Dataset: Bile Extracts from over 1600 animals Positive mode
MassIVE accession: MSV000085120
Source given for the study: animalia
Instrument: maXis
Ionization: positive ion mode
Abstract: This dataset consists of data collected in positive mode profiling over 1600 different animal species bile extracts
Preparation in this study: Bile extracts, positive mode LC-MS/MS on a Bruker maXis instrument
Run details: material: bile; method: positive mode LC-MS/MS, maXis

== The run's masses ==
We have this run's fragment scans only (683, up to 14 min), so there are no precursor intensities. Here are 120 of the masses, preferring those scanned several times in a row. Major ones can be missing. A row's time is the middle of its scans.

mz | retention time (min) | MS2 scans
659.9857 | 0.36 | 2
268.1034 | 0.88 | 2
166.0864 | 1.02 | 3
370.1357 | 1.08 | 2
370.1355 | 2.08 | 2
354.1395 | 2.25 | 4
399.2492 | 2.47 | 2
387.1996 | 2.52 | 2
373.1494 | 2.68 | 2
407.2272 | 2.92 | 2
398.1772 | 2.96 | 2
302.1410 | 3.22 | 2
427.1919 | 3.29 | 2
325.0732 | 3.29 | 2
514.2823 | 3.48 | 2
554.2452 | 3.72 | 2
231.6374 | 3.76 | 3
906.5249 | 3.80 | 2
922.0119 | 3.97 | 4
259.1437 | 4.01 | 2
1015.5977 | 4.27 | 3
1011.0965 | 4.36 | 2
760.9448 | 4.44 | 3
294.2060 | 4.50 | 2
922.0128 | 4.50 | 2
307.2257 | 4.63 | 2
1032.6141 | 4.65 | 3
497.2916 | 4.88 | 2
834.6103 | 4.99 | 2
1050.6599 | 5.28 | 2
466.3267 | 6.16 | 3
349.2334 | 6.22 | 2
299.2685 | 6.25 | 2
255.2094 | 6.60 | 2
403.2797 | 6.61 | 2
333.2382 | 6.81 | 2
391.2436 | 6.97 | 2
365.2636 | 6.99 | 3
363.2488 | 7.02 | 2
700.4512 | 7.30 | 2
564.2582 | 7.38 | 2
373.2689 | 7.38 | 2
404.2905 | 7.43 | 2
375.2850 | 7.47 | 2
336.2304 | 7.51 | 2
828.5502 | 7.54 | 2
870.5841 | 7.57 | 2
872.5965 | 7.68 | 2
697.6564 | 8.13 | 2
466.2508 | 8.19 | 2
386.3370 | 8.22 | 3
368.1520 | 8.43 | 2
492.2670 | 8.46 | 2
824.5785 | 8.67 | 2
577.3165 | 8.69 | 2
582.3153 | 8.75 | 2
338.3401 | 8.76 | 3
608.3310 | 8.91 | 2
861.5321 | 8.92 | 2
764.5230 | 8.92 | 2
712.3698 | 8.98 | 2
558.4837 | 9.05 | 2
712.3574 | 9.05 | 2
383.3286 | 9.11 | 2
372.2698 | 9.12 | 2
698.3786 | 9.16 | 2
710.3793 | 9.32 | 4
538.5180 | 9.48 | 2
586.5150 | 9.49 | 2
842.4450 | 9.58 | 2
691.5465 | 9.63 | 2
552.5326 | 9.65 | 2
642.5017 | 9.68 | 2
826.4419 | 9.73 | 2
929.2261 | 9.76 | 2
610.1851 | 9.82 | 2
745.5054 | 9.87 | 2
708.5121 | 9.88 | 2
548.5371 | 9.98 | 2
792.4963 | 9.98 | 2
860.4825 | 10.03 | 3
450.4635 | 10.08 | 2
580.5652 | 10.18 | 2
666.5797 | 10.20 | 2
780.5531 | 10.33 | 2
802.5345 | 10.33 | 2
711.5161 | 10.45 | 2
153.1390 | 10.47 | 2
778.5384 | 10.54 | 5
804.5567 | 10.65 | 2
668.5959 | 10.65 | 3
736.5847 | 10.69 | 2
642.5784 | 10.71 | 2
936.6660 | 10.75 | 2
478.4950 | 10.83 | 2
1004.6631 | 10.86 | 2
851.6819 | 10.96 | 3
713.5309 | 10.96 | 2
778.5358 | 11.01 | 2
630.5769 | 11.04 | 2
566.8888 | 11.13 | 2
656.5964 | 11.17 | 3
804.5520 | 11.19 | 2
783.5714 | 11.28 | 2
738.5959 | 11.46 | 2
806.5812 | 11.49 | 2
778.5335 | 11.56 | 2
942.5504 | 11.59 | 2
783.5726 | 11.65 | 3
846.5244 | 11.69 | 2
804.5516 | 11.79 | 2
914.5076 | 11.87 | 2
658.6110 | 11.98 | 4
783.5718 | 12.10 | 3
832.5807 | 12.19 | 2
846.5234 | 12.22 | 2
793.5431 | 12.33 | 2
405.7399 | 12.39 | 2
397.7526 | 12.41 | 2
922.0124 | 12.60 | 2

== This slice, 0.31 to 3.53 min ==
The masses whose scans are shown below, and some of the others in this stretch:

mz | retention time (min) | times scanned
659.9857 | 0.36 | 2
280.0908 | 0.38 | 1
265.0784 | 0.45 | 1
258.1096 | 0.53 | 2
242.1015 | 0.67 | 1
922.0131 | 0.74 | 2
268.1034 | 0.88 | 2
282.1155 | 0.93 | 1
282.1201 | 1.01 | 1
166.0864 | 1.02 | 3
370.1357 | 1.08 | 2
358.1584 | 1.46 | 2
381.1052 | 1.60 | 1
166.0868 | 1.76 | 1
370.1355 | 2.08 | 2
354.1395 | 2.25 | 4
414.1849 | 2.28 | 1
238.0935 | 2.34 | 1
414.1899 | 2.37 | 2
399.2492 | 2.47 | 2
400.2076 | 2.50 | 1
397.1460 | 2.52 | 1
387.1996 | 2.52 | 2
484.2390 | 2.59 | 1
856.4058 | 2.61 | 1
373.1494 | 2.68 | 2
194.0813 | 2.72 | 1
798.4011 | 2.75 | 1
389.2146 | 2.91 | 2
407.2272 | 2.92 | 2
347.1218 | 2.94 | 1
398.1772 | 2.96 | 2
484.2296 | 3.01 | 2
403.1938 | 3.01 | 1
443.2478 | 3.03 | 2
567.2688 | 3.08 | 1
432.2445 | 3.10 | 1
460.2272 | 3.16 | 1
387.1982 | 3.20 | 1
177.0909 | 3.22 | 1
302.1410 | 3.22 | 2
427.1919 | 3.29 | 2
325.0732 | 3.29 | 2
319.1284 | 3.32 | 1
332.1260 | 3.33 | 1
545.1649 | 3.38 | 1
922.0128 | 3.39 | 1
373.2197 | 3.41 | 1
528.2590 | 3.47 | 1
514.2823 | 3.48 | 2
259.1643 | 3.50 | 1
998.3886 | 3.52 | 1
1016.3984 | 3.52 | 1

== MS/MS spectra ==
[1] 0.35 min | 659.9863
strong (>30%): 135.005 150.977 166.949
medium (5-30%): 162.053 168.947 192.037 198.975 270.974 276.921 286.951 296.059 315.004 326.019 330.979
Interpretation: Likely inorganic or metal-containing ion. This scan alone may not settle the call.

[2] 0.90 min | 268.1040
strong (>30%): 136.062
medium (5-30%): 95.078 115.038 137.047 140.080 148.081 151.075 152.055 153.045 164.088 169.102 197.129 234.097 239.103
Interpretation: Ion C10H14N5O4+, likely [M+H]+ of C10H13N5O4; structure open. Likely class: Purine nucleosides.
Peak formulas, by exact mass:
- 115.038 C5H7O3+ (C5H7N5O lost)
- 136.062 C5H6N5+ (C5H8O4 lost)
- 140.080 C6H10N3O+ (C4H4N2O3 lost)
- 152.055 C5H6N5O+ (C5H8O3 lost)
Candidates for C10H13N5O4 [M+H]+, with the chance of each:
- Adenosine, Nc1ncnc2c1ncn2C1OC(CO)C(O)C1O 0.23
- something else 0.77

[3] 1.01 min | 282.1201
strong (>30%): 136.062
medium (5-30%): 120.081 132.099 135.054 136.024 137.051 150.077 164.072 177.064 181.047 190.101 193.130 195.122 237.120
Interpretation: Mass differences fit C5H8O4 to 150.077, C6H10O4 to 136.062.

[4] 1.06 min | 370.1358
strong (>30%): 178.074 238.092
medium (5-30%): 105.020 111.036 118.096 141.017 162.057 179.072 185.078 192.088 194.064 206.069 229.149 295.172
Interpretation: Ion C14H20N5O7+, likely [M+H]+ of C14H19N5O7; structure open. This scan alone may not settle the call.
Peak formulas, by exact mass:
- 105.020 C4HN4+
- 118.096 C4H12N3O+
- 141.017 C6H5O4+
- 185.078 C4H13N2O6+ (C10H7N3O lost)
- 194.064 C6H12NO6+ (C8H8N4O lost)
Candidates for C14H19N5O7 [M+H]+, with the chance of each:
- N2-(1-Methoxycarbonylethyl)guanosine, COC(=O)C(C)Nc1nc2c(ncn2C2OC(CO)C(O)C2O)c(=O)[nH]1 0.13
- something else 0.87

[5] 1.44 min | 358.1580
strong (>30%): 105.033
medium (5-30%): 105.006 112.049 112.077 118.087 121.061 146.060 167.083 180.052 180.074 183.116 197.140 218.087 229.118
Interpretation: Small ions: 118.087 C5H12NO2+, 112.077 C6H10NO+, 112.049 C4H6N3O+.

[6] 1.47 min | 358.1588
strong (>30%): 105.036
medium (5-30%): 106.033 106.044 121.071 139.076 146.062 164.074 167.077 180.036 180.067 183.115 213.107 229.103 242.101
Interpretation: Formula candidates: C19H24N3O2S+ 0.30.

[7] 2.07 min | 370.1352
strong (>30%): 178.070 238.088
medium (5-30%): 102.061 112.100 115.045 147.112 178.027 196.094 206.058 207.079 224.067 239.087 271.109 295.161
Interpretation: Ion C14H20N5O7+, likely [M+H]+ of C14H19N5O7; structure open. This scan alone may not settle the call.
Peak formulas, by exact mass:
- 147.112 C6H15N2O2+
- 224.067 C9H10N3O4+ (C5H10N2O3 lost)
- 239.087 C7H15N2O7+ (C7H5N3 lost)
Candidates for C14H19N5O7 [M+H]+, with the chance of each:
- N2-(1-Methoxycarbonylethyl)guanosine, COC(=O)C(C)Nc1nc2c(ncn2C2OC(CO)C(O)C2O)c(=O)[nH]1 0.13
- something else 0.87

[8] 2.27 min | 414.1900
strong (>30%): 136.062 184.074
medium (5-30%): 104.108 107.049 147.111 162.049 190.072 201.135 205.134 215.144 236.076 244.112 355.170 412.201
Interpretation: A weak lead: LPC 8:1;O2, C16H32NO9P, [M+H]+. This scan alone may not settle the call.
Peak formulas, by exact mass:
- 104.108 C5H14NO+
- 107.049 C7H7O+
- 190.072 C7H12NO5+
- 215.144 C15H19O+

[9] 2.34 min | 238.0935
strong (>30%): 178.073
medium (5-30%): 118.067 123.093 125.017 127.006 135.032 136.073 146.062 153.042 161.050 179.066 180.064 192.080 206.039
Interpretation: Ion C9H12N5O3+, likely [M+H]+ of C9H11N5O3; structure open. This scan alone may not settle the call.
Peak formulas, by exact mass:
- 123.093 C7H11N2+ (C2HN3O3 lost)
- 178.073 C7H8N5O+ (C2H4O2 lost)

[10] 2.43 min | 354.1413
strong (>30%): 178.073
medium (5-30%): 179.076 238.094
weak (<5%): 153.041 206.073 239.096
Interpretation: Ion C14H20N5O6+, likely [M+H]+ of C14H19N5O6; structure open.
Peak formulas, by exact mass:
- 178.073 C7H8N5O+ (C7H12O5 lost)
Candidates for C14H19N5O6 [M+H]+, with the chance of each:
- COC(=O)C(C)Nc1nc2c(ncn2C2CC(O)C(CO)O2)c(=O)[nH]1 (in silico) 0.14
- something else 0.86

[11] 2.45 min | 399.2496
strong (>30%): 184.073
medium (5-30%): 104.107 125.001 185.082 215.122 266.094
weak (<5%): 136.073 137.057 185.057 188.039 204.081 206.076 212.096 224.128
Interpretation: Small ions: 104.107 C5H14NO+. Possible markers: 104.107 (choline).

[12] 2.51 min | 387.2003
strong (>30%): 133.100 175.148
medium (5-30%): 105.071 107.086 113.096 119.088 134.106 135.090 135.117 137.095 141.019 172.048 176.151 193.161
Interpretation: Ion C19H31O8+, likely [M+H]+ of C19H30O8; structure open.
Peak formulas, by exact mass:
- 105.071 C8H9+
- 107.086 C8H11+
- 113.096 C7H13O+
- 133.100 C10H13+
- 135.117 C10H15+
- 137.095 C9H13O+
- 141.019 C6H5O4+
- 175.148 C13H19+

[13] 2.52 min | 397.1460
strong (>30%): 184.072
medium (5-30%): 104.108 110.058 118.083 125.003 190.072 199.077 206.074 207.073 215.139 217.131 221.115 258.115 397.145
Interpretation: Mass differences fit C6H8O6 to 221.115. Small ions: 104.108 C5H14NO+. Possible markers: 104.108 (choline).

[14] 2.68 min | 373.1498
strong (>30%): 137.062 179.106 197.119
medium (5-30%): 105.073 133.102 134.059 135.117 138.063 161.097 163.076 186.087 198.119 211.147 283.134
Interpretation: Ion C17H25O9+, likely [M+H]+ of C17H24O9; structure open.
Peak formulas, by exact mass:
- 133.102 C10H13+
- 135.117 C10H15+
- 161.097 C11H13O+
- 163.076 C10H11O2+
- 179.106 C11H15O2+ (C6H10O7 lost)
- 197.119 C11H17O3+ (C6H8O6 lost)

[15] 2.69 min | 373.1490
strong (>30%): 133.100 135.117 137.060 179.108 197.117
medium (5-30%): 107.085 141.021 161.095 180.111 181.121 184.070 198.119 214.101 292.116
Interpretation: Ion C17H25O9+, likely [M+H]+ of C17H24O9; structure open.
Peak formulas, by exact mass:
- 107.085 C8H11+
- 133.100 C10H13+
- 135.117 C10H15+
- 137.060 C8H9O2+
- 161.095 C11H13O+
- 179.108 C11H15O2+ (C6H10O7 lost)
- 181.121 C11H17O2+ (C6H8O7 lost)
- 197.117 C11H17O3+ (C6H8O6 lost)

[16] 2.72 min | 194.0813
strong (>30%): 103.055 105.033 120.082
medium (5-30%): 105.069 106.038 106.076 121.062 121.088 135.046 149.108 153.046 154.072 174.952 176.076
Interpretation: Ion C10H12NO3+, likely [M+H]+ of C10H11NO3; structure open.
Peak formulas, by exact mass:
- 103.055 C8H7+ (C2H5NO3 lost)
- 105.033 C7H5O+ (C3H7NO2 lost)
- 105.069 C8H9+ (C2H3NO3 lost)
- 120.082 C8H10N+ (C2H2O3 lost)
Candidates for C10H11NO3 [M+H]+, with the chance of each:
- 2-amino-4-oxo-4-phenylbutanoic acid, NC(CC(=O)c1ccccc1)C(=O)O 0.22
- N-Formyl-phenylalanine, O=CNC(Cc1ccccc1)C(=O)O 0.10
- Betamipron, O=C(O)CCNC(=O)c1ccccc1 0.06
- something else 0.62

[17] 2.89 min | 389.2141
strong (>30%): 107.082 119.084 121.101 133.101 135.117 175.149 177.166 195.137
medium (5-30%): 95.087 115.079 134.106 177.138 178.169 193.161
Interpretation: Small ions: 135.117 C10H15+, 133.101 C10H13+, 95.087 C7H11+.

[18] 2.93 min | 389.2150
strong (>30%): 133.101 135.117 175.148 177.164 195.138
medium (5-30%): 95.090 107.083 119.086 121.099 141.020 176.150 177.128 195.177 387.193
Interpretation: Ion formula probably C19H33O8+. Another ion of the same compound would help confirm this.
Peak formulas, by exact mass:
- 119.086 C9H11+
- 133.101 C10H13+
- 135.117 C10H15+
- 175.148 C13H19+
- 177.128 C12H17O+
- 177.164 C13H21+
- 195.138 C12H19O2+ (C7H14O6 lost)

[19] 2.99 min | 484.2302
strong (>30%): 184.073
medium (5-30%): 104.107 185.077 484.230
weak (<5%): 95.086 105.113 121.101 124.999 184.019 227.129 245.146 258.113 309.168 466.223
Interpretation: Ion C20H39NO10P+, likely [M+H]+ of C20H38NO10P; structure open.
Peak formulas, by exact mass:
- 104.107 C5H14NO+
- 466.223 C20H37NO9P+ (H2O lost)
- 484.230 C20H39NO10P+ precursor
Candidates for C20H38NO10P [M+H]+, with the chance of each:
- CCCCCC(=O)OCC(COP(=O)([O-])OCC[N+](C)(C)C)OC(=O)CCCCC(=O)O (in silico) 0.04
- CCCCCCC(=O)OCC(COP(=O)([O-])OCC[N+](C)(C)C)OC(=O)CCCC(=O)O (in silico) 0.04
- CCCCCC(=O)OC(COC(=O)CCCCC(=O)O)COP(=O)([O-])OCC[N+](C)(C)C (in silico) 0.03
- something else 0.89

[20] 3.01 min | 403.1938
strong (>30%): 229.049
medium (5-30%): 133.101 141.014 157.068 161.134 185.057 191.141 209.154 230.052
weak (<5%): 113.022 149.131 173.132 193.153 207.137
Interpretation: Ion formula probably C19H31O9+. This scan alone may not settle the call. Much of the strong signal is not assigned to this ion.

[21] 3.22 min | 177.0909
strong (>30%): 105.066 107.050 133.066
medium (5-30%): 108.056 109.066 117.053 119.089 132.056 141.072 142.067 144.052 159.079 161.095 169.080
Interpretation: Ion formula C11H13O2+; adduct and structure open.
Peak formulas, by exact mass:
- 107.050 C7H7O+ (C4H6O lost)
- 109.066 C7H9O+ (C4H4O lost)
- 133.066 C9H9O+ (C2H4O lost)
- 159.079 C11H11O+ (H2O lost)

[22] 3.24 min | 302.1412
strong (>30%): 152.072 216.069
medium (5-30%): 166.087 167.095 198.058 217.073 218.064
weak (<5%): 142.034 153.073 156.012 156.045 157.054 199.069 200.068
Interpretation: Formula candidates: C14H24NO4S+ 0.50.

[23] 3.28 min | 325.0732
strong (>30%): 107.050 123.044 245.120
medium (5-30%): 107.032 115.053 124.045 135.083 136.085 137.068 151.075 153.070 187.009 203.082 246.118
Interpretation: Ion C15H17O6S+, likely [M+H]+ of C15H16O6S; structure open. This scan alone may not settle the call.
Peak formulas, by exact mass:
- 107.032 C3H7O4+
- 107.050 C7H7O+
- 115.053 C9H7+
- 123.044 C7H7O2+
- 151.075 C9H11O2+ (C6H6O4S lost)
- 153.070 C12H9+ (C3H8O6S lost)

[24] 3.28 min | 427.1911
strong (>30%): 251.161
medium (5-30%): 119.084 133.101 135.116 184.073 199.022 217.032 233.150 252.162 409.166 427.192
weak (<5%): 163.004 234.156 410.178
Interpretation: Mass differences fit C6H8O6 to 251.161. Formula candidates: C16H31N2O11+ 0.11.

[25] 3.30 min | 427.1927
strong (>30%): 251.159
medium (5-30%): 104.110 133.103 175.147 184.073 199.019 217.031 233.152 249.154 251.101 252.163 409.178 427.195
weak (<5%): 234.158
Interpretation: Ion formula probably C19H32NaO9+.
Peak formulas, by exact mass:
- 217.031 C6H10NaO7+
- 251.159 C13H24NaO3+ (C6H8O6 lost)
- 409.178 C19H30NaO8+ (H2O lost)
- 427.195 C19H32NaO9+ precursor

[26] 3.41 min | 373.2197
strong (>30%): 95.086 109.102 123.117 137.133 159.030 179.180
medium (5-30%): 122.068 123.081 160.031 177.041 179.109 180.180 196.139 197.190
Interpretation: Ion formula probably C19H33O7+. This scan alone may not settle the call.
Peak formulas, by exact mass:
- 95.086 C7H11+
- 109.102 C8H13+
- 123.081 C8H11O+
- 123.117 C9H15+
- 137.133 C10H17+
- 159.030 C6H7O5+
- 179.180 C13H23+ (C6H10O7 lost)
- 197.190 C13H25O+ (C6H8O6 lost)

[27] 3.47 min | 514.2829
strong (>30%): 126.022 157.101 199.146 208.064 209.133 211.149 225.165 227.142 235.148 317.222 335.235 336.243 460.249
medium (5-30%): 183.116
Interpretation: Ion formula C26H44NO7S+; adduct and structure open. This scan alone may not settle the call.
Peak formulas, by exact mass:
- 126.022 C2H8NO3S+
- 157.101 C12H13+
- 183.116 C14H15+
- 199.146 C15H19+
- 208.064 C7H14NO4S+
- 227.142 C16H19O+
- 317.222 C24H29+
- 335.235 C24H31O+
- 460.249 C26H38NO4S+ (3 H2O lost)

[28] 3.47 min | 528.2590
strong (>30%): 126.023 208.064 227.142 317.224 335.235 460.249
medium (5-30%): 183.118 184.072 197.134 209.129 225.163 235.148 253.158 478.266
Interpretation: Ion formula probably C26H42NO8S+.
Peak formulas, by exact mass:
- 126.023 C2H8NO3S+
- 183.118 C11H19S+
- 208.064 C7H14NO4S+
- 225.163 C17H21+
- 227.142 C16H19O+
- 253.158 C18H21O+
- 317.224 C24H29+
- 335.235 C24H31O+

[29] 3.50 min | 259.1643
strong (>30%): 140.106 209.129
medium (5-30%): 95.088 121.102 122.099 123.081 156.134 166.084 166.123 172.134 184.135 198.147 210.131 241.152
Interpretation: Ion C12H23N2O4+, likely [M+H]+ of C12H22N2O4; structure open.
Peak formulas, by exact mass:
- 121.102 C9H13+ (C3H10N2O4 lost)
- 123.081 C8H11O+ (C4H12N2O3 lost)
- 140.106 C8H14NO+ (C4H9NO3 lost)
- 166.123 C10H16NO+ (C2H7NO3 lost)
- 172.134 C9H18NO2+ (C3H5NO2 lost)
- 198.147 C11H20NO2+ (CH3NO2 lost)
- 209.129 C11H17N2O2+
- 241.152 C12H21N2O3+ (H2O lost)

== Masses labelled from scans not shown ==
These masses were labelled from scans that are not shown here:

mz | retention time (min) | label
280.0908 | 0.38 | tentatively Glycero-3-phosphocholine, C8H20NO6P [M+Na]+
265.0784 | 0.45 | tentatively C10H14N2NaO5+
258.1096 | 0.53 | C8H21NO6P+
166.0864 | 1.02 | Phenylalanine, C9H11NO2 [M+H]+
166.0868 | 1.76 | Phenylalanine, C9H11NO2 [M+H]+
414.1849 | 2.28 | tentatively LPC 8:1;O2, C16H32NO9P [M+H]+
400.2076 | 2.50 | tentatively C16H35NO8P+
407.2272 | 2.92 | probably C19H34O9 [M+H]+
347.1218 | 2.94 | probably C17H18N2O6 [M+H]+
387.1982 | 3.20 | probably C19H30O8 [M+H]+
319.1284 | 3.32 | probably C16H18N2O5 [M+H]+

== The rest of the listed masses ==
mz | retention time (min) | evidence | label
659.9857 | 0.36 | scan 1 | probably an inorganic or metal-containing ion
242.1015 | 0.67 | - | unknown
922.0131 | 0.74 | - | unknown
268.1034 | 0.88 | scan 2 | probably C10H13N5O4 [M+H]+
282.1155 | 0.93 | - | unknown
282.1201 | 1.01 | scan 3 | unknown
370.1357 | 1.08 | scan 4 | probably C14H19N5O7 [M+H]+
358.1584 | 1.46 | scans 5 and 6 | unknown
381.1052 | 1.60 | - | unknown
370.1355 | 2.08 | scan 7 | probably C14H19N5O7 [M+H]+
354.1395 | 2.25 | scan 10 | probably C14H19N5O6 [M+H]+
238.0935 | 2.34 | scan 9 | probably C9H11N5O3 [M+H]+
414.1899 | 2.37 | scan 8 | tentatively LPC 8:1;O2, C16H32NO9P [M+H]+
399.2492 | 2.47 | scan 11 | unknown
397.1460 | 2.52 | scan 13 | unknown
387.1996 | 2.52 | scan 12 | probably C19H30O8 [M+H]+
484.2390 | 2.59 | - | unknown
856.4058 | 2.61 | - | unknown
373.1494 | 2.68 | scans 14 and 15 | probably C17H24O9 [M+H]+
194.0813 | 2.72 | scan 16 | probably C10H11NO3 [M+H]+
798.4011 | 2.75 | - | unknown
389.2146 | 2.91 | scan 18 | tentatively C19H33O8+
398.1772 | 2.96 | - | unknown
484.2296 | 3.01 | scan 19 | probably C20H38NO10P [M+H]+
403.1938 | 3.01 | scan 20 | tentatively C19H31O9+ (the spectrum may be mixed)
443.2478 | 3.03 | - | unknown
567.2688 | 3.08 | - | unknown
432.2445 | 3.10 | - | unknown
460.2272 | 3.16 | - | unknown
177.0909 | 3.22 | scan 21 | C11H13O2+
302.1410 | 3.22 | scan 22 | unknown
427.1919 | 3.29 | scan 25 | tentatively C19H32NaO9+
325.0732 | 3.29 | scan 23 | probably C15H16O6S [M+H]+
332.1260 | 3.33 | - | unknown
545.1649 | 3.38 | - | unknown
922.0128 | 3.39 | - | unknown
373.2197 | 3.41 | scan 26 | tentatively C19H33O7+
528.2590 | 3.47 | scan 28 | tentatively C26H42NO8S+
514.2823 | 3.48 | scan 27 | probably C26H44NO7S+
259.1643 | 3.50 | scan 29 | probably C12H22N2O4 [M+H]+
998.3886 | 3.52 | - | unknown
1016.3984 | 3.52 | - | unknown